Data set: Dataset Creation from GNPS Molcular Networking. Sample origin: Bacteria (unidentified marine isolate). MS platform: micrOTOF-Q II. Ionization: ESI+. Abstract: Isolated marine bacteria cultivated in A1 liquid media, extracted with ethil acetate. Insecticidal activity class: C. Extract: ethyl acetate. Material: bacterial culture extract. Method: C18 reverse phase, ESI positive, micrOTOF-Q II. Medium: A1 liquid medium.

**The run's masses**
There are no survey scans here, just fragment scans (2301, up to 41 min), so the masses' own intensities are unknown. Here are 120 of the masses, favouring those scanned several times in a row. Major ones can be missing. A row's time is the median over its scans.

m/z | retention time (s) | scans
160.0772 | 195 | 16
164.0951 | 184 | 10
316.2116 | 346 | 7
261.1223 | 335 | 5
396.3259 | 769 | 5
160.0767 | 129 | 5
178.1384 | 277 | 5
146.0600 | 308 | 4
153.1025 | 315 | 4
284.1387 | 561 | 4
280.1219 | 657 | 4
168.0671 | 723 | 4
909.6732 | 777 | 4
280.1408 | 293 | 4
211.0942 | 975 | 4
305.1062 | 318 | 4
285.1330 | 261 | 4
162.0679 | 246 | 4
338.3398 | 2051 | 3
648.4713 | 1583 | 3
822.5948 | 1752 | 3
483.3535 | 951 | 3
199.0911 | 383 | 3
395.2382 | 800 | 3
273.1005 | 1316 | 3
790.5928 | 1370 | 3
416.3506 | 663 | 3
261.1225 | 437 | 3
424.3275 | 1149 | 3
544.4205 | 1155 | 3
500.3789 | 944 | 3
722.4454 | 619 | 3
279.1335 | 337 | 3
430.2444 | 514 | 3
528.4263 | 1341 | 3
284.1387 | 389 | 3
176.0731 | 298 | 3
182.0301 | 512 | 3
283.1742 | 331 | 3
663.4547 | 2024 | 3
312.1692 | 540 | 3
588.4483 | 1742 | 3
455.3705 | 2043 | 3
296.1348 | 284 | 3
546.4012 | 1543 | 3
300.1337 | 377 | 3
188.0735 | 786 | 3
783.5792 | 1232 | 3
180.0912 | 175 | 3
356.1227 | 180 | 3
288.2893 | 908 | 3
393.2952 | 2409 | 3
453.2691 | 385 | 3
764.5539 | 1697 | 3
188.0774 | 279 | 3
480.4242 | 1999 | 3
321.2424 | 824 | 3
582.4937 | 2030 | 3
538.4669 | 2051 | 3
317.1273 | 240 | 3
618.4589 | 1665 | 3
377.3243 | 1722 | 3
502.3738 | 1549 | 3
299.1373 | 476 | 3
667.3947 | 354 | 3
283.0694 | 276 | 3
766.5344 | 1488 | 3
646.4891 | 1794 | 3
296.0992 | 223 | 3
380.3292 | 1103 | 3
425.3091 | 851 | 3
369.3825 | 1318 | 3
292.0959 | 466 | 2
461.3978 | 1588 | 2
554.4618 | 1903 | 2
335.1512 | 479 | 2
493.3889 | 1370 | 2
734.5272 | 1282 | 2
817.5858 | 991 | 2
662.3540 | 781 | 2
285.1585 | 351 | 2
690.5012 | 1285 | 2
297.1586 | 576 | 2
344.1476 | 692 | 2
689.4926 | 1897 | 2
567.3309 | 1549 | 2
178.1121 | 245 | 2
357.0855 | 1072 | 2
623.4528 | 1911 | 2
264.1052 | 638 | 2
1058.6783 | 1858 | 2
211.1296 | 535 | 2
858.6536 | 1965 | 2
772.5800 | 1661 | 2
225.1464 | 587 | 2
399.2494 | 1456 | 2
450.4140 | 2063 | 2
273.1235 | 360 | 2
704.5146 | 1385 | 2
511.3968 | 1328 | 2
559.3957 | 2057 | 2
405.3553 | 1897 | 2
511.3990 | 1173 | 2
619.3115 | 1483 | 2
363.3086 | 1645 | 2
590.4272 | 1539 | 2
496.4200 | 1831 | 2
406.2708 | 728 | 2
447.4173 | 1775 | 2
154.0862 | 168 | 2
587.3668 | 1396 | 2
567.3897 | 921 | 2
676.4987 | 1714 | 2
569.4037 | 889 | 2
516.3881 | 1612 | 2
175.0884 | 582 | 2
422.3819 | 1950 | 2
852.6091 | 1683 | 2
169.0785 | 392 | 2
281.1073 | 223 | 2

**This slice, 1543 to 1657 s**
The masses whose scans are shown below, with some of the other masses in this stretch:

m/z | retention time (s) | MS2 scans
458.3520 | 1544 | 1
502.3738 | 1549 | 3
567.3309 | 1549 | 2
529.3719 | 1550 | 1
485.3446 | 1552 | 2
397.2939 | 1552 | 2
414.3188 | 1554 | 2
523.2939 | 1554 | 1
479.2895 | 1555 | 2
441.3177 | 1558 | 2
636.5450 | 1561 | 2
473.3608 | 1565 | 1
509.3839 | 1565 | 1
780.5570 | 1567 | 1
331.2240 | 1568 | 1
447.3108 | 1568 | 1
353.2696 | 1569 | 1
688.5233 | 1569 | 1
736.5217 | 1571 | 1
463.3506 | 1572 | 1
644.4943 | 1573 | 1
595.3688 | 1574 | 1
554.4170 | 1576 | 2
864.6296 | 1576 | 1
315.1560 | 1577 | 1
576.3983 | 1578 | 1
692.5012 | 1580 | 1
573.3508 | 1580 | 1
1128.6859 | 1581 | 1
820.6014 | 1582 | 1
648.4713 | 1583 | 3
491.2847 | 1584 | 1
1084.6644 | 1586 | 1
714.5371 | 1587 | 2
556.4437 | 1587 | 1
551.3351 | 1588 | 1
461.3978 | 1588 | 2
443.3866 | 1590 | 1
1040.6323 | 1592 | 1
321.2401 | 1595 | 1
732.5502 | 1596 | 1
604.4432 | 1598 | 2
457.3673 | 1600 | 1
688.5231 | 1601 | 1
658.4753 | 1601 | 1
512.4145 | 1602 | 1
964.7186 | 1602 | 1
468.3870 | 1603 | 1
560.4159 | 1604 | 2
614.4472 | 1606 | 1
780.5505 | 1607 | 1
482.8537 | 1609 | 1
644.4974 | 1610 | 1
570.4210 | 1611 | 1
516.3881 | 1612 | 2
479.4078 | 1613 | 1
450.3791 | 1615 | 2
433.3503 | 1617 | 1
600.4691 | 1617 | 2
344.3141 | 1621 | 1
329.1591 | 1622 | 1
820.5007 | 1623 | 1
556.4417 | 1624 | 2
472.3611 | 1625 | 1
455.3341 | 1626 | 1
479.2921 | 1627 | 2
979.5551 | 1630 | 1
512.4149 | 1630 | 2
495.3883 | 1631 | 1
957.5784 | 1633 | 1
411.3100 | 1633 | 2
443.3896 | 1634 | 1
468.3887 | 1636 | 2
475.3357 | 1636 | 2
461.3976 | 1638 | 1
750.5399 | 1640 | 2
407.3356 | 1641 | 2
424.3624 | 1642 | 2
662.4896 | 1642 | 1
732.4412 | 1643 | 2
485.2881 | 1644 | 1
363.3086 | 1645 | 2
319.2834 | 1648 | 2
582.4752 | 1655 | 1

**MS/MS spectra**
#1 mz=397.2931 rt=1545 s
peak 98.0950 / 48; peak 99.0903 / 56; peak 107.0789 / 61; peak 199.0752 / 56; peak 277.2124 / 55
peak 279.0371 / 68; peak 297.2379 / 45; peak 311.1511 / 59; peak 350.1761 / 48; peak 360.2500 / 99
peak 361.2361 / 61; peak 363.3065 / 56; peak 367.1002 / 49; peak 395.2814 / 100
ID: Mass differences fit H2S to 363.3065. Low-mass fragments fit 99.0903 C5H11N2+, 98.0950 C6H12N+.

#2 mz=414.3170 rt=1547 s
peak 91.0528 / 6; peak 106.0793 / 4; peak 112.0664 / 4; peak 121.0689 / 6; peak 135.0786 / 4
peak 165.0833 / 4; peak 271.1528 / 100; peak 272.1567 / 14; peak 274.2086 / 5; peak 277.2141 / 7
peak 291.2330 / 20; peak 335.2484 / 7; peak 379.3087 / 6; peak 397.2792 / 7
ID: Likely formula C23H40O5 ([M+NH4]+, ion C23H44NO5+). A better scan would help confirm this.
Peaks:
  91.0528: C7H7+
  135.0786: C9H11O+
  271.1528: C14H23O5+
Candidates for C23H40O5 [M+NH4]+, with the chance of each:
  CCCCCCC(C)(C)c1ccc(OCCOCCOCCOCCO)cc1 (0.26)
  none of these (0.74)

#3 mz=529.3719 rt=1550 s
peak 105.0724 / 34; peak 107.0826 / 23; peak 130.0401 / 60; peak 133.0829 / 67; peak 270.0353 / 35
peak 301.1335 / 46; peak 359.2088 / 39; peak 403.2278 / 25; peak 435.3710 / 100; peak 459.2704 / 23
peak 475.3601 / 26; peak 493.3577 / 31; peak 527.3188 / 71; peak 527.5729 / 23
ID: Tentative composition C29H53O8+. This ion alone may not settle the call. Much of the strong signal is not assigned to this ion.

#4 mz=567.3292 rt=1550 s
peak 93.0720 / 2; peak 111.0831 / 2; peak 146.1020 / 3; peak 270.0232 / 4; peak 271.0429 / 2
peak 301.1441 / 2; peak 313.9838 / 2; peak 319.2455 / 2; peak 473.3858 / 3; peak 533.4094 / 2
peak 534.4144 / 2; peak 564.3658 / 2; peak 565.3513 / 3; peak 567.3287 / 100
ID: Tentative composition C29H52KO8+. This ion alone may not settle the call.

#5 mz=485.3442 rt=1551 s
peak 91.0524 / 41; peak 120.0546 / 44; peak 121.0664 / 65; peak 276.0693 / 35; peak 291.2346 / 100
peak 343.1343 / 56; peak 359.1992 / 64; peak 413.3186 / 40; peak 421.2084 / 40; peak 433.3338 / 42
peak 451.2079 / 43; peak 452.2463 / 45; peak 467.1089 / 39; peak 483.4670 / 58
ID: Tentative composition C27H49O7+. This ion alone may not settle the call. Much of the strong signal is not assigned to this ion.

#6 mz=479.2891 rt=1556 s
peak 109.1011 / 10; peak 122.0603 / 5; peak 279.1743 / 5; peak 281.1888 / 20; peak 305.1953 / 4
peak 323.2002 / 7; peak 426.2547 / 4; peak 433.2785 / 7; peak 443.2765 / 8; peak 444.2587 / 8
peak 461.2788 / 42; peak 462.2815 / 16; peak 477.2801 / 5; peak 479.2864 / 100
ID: Tentative composition C29H39N2O4+.
Peaks:
  109.1011: C8H13+
  122.0603: C7H8NO+
  279.1743: C20H23O+
  281.1888: C20H25O+
  323.2002: C22H27O2+
  433.2785: C28H37N2O2+
  461.2788: C29H37N2O3+
Candidates, with the chance of each:
  Ikarugamycin, CCC1C(C)CC2C1C=CC1C3CC=CC(=O)NCCCC4NC(=O)C(=C(O)C=CC3CC12)C4=O as [M+H]+ (0.15)
  Combamide D, CCC1CC2CC3C=CC=CC(=O)NCCCC4NC(=O)C(=C(O)C=CC=CCC3C2C1C)C4=O as [M+H]+ (0.05)
  Xanthobaccin C, CCC1CC2CC3C4CC=CC(=O)NCCCC5NC(=O)C(=C(O)C=CC4CC(O)C3C2C1C)C5=O as [M+H-H2O]+ (0.03)
  none of these (0.77)

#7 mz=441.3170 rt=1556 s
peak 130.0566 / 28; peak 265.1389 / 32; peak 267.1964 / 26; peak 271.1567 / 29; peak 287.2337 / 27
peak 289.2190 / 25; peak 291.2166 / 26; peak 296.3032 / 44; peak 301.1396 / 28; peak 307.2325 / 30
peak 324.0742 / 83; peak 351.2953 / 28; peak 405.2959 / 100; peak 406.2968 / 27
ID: Tentative composition C25H45O6+. This ion alone may not settle the call. Much of the strong signal is not assigned to this ion.

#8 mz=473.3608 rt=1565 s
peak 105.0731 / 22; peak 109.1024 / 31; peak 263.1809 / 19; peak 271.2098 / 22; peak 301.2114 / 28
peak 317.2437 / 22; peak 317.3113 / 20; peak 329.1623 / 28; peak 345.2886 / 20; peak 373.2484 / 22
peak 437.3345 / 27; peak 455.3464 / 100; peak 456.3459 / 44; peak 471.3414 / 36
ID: Ion formula C30H49O4+; adduct and structure open. May be an in-source fragment. Much of the strong signal is not assigned to this ion.

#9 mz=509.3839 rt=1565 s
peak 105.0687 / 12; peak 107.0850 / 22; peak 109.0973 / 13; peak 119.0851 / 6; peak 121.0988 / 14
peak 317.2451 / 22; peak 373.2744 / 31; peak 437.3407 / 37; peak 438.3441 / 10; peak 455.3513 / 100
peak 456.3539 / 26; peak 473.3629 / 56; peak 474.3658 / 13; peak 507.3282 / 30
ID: Likely formula C30H52O6 ([M+H]+, ion C30H53O6+).
Peaks:
  105.0687: C8H9+
  107.0850: C8H11+
  119.0851: C9H11+
  121.0988: C9H13+
  317.2451: C21H33O2+
  437.3407: C30H45O2+
  455.3513: C30H47O3+
  473.3629: C30H49O4+
Candidates for C30H52O6 [M+H]+, with the chance of each:
  CC(C)=CCCC(C)(O)C1CCC(C)(C2CCC(C3(C)CCC(C(C)(O)CC=CC(C)(C)O)O3)O2)O1 (0.07)
  2alpha,3beta,12alpha,21,24(R),25-Hexahydroxylanost-8-ene, CC(C)(O)C(O)CCC(CO)C1CCC2(C)C3=C(CC(O)C12C)C1(C)CC(O)C(O)C(C)(C)C1CC3 (0.05)
  none of these (0.88)

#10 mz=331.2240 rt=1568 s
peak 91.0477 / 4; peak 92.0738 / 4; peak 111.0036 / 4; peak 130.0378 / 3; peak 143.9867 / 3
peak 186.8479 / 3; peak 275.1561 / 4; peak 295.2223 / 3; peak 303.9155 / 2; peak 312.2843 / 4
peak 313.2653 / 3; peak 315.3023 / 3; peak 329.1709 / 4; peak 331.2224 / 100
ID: Tentative composition C19H32NaO3+. This ion alone may not settle the call.

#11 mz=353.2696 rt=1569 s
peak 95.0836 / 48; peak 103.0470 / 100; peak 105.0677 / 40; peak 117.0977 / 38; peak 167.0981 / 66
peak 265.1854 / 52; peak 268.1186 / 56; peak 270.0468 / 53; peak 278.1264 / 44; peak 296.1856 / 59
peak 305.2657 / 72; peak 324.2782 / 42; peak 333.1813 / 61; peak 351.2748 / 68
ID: Mass differences fit CH4S to 305.2657.

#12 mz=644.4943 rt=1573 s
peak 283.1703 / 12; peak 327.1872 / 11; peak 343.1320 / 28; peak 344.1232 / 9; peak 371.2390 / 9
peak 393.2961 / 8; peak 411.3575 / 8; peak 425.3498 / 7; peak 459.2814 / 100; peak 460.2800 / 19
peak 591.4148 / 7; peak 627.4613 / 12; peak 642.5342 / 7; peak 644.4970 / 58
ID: Mass differences fit NH3 to 627.4613. Formula candidates: C36H71NO6P+, score 0.08.

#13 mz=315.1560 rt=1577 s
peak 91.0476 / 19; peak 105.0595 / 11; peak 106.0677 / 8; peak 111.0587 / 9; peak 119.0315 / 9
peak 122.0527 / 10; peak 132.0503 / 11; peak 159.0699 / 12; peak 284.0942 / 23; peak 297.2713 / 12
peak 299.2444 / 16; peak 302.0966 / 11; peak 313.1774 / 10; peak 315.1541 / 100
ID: Tentative composition C17H24NaO4+. This ion alone may not settle the call. Much of the strong signal is not assigned to this ion.

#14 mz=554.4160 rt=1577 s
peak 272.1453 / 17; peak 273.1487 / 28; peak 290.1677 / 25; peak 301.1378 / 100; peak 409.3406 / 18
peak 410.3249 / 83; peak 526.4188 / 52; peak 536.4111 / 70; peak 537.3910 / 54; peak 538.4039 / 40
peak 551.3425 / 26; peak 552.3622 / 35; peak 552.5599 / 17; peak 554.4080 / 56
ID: Mass differences fit CO to 526.4188.

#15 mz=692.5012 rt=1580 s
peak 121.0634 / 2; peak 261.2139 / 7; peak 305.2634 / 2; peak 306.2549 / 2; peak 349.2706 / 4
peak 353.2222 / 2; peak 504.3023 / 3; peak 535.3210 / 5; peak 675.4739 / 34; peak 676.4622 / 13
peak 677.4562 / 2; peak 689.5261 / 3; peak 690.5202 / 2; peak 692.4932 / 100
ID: Tentative composition C36H70NO11+. A better scan would help confirm this.

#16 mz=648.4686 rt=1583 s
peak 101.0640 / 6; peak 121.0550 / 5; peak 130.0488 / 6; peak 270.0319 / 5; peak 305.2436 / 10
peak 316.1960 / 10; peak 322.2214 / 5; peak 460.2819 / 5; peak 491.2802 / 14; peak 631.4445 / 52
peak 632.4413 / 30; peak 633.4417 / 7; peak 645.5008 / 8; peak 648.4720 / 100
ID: Ion formula C34H66NO10+; adduct and structure open. A better scan would help confirm this.
Peaks:
  305.2436: C20H33O2+
  322.2214: C15H32NO6+
  491.2802: C24H43O10+
  631.4445: C34H63O10+
  632.4413: C33H62NO10+

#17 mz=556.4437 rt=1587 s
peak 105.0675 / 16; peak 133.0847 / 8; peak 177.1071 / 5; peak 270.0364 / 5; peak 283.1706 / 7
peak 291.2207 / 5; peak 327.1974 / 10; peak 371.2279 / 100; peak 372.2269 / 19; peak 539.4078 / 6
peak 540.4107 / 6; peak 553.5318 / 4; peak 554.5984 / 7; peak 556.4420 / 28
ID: Likely formula C28H58O9 ([M+NH4]+, ion C28H62NO9+).
Peaks:
  105.0675: C8H9+
  133.0847: C6H13O3+
  327.1974: C14H31O8+
  371.2279: C16H35O9+
  539.4078: C28H59O9+
  540.4107: C27H58NO9+
  556.4420: C28H62NO9+ (precursor)
Candidates for C28H58O9 [M+NH4]+, with the chance of each:
  Octaethylene glycol monododecyl ether, CCCCCCCCCCCCOCCOCCOCCOCCOCCOCCOCCOCCO (0.47)
  CC(C)CC(C)CC(CC(C)C)OCCOCCOCCOCCOCCOCCOCCOCCO (0.07)
  none of these (0.46)

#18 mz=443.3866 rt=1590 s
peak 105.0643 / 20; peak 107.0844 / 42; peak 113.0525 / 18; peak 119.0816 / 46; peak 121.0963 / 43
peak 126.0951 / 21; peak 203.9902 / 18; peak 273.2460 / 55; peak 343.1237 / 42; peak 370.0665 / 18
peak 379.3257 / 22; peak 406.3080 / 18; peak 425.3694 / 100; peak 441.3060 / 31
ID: Formula candidates: C25H51N2O4+, score 0.12.

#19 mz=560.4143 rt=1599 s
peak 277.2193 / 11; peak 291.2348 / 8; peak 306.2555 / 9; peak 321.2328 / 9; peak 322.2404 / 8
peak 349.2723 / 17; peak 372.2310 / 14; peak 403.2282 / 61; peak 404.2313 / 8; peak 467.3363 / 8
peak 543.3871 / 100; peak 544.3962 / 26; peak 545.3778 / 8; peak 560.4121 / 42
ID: Likely formula C30H54O8 ([M+NH4]+, ion C30H58NO8+). A better scan would help confirm this.
Peaks:
  403.2282: C20H35O8+
  467.3363: C27H47O6+
  543.3871: C30H55O8+

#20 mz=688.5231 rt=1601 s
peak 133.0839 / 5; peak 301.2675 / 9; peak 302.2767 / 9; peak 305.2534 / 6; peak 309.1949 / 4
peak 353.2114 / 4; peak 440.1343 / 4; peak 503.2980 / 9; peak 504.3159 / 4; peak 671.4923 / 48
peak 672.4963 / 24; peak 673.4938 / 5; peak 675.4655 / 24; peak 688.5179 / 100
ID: Likely formula C34H70O12 ([M+NH4]+, ion C34H74NO12+). A better scan would help confirm this.
Peaks:
  133.0839: C6H13O3+
  503.2980: C22H47O12+
  671.4923: C34H71O12+
  688.5179: C34H74NO12+ (precursor)
Candidates for C34H70O12 [M+NH4]+, with the chance of each:
  CCCCCCCCCCCCOCCOCCOCCOCCOCCOCCOCCOCCOCCOCCOCCO (0.35)
  none of these (0.65)

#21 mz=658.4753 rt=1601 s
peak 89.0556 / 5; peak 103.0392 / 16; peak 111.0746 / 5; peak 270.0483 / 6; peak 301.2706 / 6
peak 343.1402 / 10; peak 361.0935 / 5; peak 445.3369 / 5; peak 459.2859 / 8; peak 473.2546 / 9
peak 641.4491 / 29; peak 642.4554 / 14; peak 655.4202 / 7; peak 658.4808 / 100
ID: Mass differences fit NH3 to 641.4491. Formula candidates: C38H64N3O6+, score 0.22.

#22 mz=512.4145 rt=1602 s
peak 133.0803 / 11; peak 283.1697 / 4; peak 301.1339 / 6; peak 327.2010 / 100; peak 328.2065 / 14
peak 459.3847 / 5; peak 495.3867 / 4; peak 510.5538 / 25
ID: Likely formula C26H54O8 ([M+NH4]+, ion C26H58NO8+). Likely class: Organooxygen compounds. A better scan would help confirm this.
Peaks:
  327.2010: C14H31O8+
  495.3867: C26H55O8+
Candidates for C26H54O8 [M+NH4]+, with the chance of each:
  Dodecylheptaglycol, CCCCCCCCCCCCOCCOCCOCCOCCOCCOCCOCCO (0.24)
  CCCCCCCC(CCCC)OCCOCCOCCOCCOCCOCCOCCO (0.03)
  none of these (0.73)

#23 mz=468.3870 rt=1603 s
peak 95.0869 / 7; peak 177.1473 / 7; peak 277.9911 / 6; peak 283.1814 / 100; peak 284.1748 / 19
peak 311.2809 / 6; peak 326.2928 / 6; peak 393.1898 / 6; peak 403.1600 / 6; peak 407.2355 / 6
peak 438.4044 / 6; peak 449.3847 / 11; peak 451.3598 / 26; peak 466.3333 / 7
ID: Mass differences fit NH3 to 451.3598. Low-mass fragments fit 95.0869 C7H11+.

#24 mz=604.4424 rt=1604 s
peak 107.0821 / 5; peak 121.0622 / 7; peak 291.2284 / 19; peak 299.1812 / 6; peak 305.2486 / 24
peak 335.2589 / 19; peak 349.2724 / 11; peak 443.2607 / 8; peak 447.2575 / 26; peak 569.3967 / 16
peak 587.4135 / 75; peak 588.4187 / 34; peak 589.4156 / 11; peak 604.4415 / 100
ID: Likely formula C32H58O9 ([M+NH4]+, ion C32H62NO9+).
Peaks:
  291.2284: C19H31O2+
  305.2486: C20H33O2+
  447.2575: C22H39O9+
  569.3967: C32H57O8+
  587.4135: C32H59O9+
  604.4415: C32H62NO9+ (precursor)

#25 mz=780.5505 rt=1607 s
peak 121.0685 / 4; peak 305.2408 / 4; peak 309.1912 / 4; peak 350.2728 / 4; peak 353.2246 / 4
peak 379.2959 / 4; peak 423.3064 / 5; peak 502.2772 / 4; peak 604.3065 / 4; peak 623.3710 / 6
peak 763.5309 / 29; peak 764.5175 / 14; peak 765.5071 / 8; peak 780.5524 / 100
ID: Ion formula C40H78NO13+; adduct and structure open. A better scan would help confirm this.

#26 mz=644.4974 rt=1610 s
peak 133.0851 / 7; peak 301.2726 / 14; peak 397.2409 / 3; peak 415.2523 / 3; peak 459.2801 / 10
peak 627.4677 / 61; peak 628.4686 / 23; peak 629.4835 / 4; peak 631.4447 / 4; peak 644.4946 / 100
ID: Likely formula C32H66O11 ([M+NH4]+, ion C32H70NO11+).
Peaks:
  133.0851: C6H13O3+
  301.2726: C18H37O3+
  415.2523: C18H39O10+
  459.2801: C20H43O11+
  627.4677: C32H67O11+
  644.4946: C32H70NO11+ (precursor)
Candidates for C32H66O11 [M+NH4]+, with the chance of each:
  CCCCCCCCCCCCOCCOCCOCCOCCOCCOCCOCCOCCOCCOCCO (0.49)
  none of these (0.51)

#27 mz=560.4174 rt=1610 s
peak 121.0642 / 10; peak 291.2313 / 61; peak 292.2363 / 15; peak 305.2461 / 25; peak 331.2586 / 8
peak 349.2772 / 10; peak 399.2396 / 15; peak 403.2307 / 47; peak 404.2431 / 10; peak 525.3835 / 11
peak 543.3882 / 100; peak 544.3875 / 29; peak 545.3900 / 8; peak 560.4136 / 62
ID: Ion formula C30H58NO8+; adduct and structure open.
Peaks:
  121.0642: C8H9O+
  291.2313: C19H31O2+
  305.2461: C20H33O2+
  403.2307: C20H35O8+
  543.3882: C30H55O8+
  544.3875: C29H54NO8+
  560.4136: C30H58NO8+ (precursor)

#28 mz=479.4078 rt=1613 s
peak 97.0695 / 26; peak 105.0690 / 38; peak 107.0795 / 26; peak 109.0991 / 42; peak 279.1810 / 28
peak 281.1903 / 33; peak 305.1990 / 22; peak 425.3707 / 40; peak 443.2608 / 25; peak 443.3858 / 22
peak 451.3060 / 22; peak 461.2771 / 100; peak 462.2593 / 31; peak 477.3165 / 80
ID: Mass differences fit 2 H2O to 443.3858, 3 H2O to 425.3707. Low-mass fragments fit 107.0795 C3H11N2O2+.

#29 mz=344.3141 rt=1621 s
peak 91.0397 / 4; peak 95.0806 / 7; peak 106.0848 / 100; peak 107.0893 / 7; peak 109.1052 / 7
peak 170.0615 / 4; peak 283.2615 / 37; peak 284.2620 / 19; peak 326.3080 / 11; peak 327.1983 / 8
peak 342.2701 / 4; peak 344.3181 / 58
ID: Low-mass fragments fit 106.0848 C4H12NO2+. Formula candidates: C20H42NO3+, score 0.18.

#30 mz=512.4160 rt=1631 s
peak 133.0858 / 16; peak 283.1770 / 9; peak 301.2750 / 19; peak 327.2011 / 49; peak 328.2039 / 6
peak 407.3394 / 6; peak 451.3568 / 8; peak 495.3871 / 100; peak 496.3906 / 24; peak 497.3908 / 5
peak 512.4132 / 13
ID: [M+NH4]+ of C26H54O8; a weak lead is Dodecylheptaglycol, CCCCCCCCCCCCOCCOCCOCCOCCOCCOCCOCCO or something close to it. Likely class: Organooxygen compounds.
Peaks:
  133.0858: C6H13O3+
  283.1770: C12H27O7+
  327.2011: C14H31O8+
  451.3568: C24H51O7+
  495.3871: C26H55O8+
  512.4132: C26H58NO8+ (precursor)

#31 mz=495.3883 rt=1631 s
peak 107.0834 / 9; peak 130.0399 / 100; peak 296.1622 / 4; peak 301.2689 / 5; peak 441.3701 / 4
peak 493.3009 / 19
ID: Appears at about the same time as scan 30, and together they fit one molecule, C26H54O8, as [M+NH4]+ there and [M+H]+ here. That would make the ion C26H55O8+.
Peaks:
  107.0834: C8H11+
  301.2689: C18H37O3+

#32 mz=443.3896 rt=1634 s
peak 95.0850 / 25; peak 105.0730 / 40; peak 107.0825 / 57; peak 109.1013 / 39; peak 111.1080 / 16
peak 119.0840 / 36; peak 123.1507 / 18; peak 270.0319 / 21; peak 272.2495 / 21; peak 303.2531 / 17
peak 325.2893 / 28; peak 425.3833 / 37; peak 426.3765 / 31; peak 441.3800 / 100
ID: Tentative composition C30H51O2+. Much of the strong signal is not assigned to this ion.

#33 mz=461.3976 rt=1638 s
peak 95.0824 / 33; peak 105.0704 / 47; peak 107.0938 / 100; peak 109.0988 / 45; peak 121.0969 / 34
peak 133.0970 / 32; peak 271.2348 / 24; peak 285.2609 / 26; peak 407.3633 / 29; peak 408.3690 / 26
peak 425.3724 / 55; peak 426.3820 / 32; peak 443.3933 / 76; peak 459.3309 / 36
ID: Mass differences fit 2 H2O to 425.3724, 3 H2O to 407.3633.

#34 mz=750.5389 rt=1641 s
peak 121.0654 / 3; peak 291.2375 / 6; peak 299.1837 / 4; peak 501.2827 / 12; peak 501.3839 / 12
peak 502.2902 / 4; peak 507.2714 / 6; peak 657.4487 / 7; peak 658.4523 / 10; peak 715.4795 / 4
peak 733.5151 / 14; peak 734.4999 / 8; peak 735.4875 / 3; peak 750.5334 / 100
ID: Formula candidates: C45H72N3O6+, score 0.21.

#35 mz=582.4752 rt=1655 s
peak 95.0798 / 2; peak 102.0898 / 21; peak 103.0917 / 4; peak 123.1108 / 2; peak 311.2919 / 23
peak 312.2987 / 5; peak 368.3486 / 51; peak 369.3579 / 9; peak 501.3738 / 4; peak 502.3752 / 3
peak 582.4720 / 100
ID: Formula candidates: C34H64NO6+, score 0.28.

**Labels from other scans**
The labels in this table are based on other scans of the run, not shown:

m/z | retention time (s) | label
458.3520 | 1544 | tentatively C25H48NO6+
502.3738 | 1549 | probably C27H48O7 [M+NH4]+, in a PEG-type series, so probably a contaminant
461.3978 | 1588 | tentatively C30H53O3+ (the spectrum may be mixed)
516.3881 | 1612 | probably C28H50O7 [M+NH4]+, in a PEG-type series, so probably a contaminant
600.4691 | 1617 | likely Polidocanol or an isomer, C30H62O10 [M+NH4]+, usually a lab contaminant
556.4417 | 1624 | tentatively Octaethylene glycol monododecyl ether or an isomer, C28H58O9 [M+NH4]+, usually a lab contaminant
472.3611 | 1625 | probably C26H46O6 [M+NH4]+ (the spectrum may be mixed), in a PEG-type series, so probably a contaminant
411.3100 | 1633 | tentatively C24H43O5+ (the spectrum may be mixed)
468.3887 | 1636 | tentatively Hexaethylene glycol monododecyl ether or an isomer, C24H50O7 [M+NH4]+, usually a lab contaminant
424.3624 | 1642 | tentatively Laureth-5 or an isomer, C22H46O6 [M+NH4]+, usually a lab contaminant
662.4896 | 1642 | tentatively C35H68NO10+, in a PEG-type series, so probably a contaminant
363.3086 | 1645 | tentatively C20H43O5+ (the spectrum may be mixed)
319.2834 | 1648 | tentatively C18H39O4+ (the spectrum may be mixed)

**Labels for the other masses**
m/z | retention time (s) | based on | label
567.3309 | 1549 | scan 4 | tentatively C29H52KO8+
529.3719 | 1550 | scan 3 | tentatively C29H53O8+ (the spectrum may be mixed), in a PEG-type series, so probably a contaminant
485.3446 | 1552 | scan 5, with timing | probably [M+H]+ of the molecule that gives 502.3738 (C27H48O7), in a PEG-type series, so probably a contaminant
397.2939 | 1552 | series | probably an ethoxylated polymer, in a series with steps of C2H4O
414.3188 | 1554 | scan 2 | probably C23H40O5 [M+NH4]+
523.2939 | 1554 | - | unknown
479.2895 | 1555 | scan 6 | tentatively C29H39N2O4+
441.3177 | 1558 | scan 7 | tentatively C25H45O6+ (the spectrum may be mixed), in a PEG-type series, so probably a contaminant
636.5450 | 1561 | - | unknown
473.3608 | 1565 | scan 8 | probably C30H49O4+ (the spectrum may be mixed)
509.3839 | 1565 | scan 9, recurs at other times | probably C30H52O6 [M+H]+ (perhaps background, or a peak's tail)
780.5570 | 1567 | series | probably an ethoxylated polymer, in a series with steps of C2H4O
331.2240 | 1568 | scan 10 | tentatively C19H32NaO3+
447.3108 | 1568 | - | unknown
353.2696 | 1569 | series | probably an ethoxylated polymer, in a series with steps of C2H4O
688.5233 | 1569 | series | probably an ethoxylated polymer, in a series with steps of C2H4O
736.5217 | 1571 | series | probably an ethoxylated polymer, in a series with steps of C2H4O
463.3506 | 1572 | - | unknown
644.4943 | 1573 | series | probably an ethoxylated polymer, in a series with steps of C2H4O
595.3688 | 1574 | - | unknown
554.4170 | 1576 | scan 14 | unknown
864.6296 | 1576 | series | probably an ethoxylated polymer, in a series with steps of C2H4O
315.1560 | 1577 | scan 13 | tentatively C17H24NaO4+ (the spectrum may be mixed)
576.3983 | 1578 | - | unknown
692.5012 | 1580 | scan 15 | tentatively C36H70NO11+, in a PEG-type series, so probably a contaminant
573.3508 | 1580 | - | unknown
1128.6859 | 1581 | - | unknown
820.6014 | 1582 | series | probably an ethoxylated polymer, in a series with steps of C2H4O
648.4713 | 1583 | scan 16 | probably C34H66NO10+, in a PEG-type series, so probably a contaminant
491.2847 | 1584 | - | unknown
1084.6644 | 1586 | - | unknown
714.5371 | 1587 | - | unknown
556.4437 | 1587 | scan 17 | probably C28H58O9 [M+NH4]+, in a PEG-type series, so probably a contaminant
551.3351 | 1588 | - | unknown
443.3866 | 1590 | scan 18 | unknown
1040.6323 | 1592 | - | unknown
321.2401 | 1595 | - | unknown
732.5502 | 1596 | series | probably an ethoxylated polymer, in a series with steps of C2H4O
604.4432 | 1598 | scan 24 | probably C32H58O9 [M+NH4]+, in a PEG-type series, so probably a contaminant
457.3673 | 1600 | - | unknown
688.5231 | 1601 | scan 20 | probably C34H70O12 [M+NH4]+, in a PEG-type series, so probably a contaminant
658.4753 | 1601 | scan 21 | unknown
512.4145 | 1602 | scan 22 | probably C26H54O8 [M+NH4]+
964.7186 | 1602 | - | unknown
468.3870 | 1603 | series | probably an ethoxylated polymer, in a series with steps of C2H4O
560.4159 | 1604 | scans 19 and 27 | probably C30H54O8 [M+NH4]+, in a PEG-type series, so probably a contaminant
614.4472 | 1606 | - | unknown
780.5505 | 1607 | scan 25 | probably C40H78NO13+, in a PEG-type series, so probably a contaminant
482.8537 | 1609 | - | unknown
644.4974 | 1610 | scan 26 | probably C32H66O11 [M+NH4]+, in a PEG-type series, so probably a contaminant
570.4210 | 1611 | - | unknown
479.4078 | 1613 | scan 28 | unknown
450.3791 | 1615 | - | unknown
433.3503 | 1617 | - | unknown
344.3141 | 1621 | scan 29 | unknown
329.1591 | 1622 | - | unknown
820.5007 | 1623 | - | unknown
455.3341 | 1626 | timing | probably [M+H]+ of the molecule that gives 472.3611 (C26H46O6), in a PEG-type series, so probably a contaminant
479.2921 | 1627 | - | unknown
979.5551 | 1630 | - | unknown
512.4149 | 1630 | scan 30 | tentatively Dodecylheptaglycol or an isomer, C26H54O8 [M+NH4]+, usually a lab contaminant
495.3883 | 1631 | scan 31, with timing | probably [M+H]+ of the molecule that gives 512.4149 (tentatively Dodecylheptaglycol or an isomer), usually a lab contaminant
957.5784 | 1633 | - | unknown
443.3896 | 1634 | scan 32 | tentatively C30H51O2+ (the spectrum may be mixed)
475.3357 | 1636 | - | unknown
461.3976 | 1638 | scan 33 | unknown
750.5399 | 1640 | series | probably an ethoxylated polymer, in a series with steps of C2H4O
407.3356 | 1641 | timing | probably [M+H]+ of the molecule that gives 424.3624 (tentatively Laureth-5 or an isomer), usually a lab contaminant
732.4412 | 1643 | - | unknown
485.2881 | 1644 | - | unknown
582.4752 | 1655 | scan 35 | unknown

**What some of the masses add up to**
- At 1549 s, 2 masses probably come from one molecule, C27H48O7, in a PEG-type series, so probably a contaminant: 502.3738 [M+NH4]+ and 485.3446 [M+H]+.
- At 1625 s, 2 masses probably come from one molecule, C26H46O6, in a PEG-type series, so probably a contaminant: 472.3611 [M+NH4]+ and 455.3341 [M+H]+.
- At 1630 s, 2 masses probably come from one molecule, tentatively Dodecylheptaglycol or an isomer (C26H54O8), usually a lab contaminant: 512.4149 [M+NH4]+ and 495.3883 [M+H]+.
- At 1642 s, 2 masses probably come from one molecule, tentatively Laureth-5 or an isomer (C22H46O6), usually a lab contaminant: 424.3624 [M+NH4]+ and 407.3356 [M+H]+.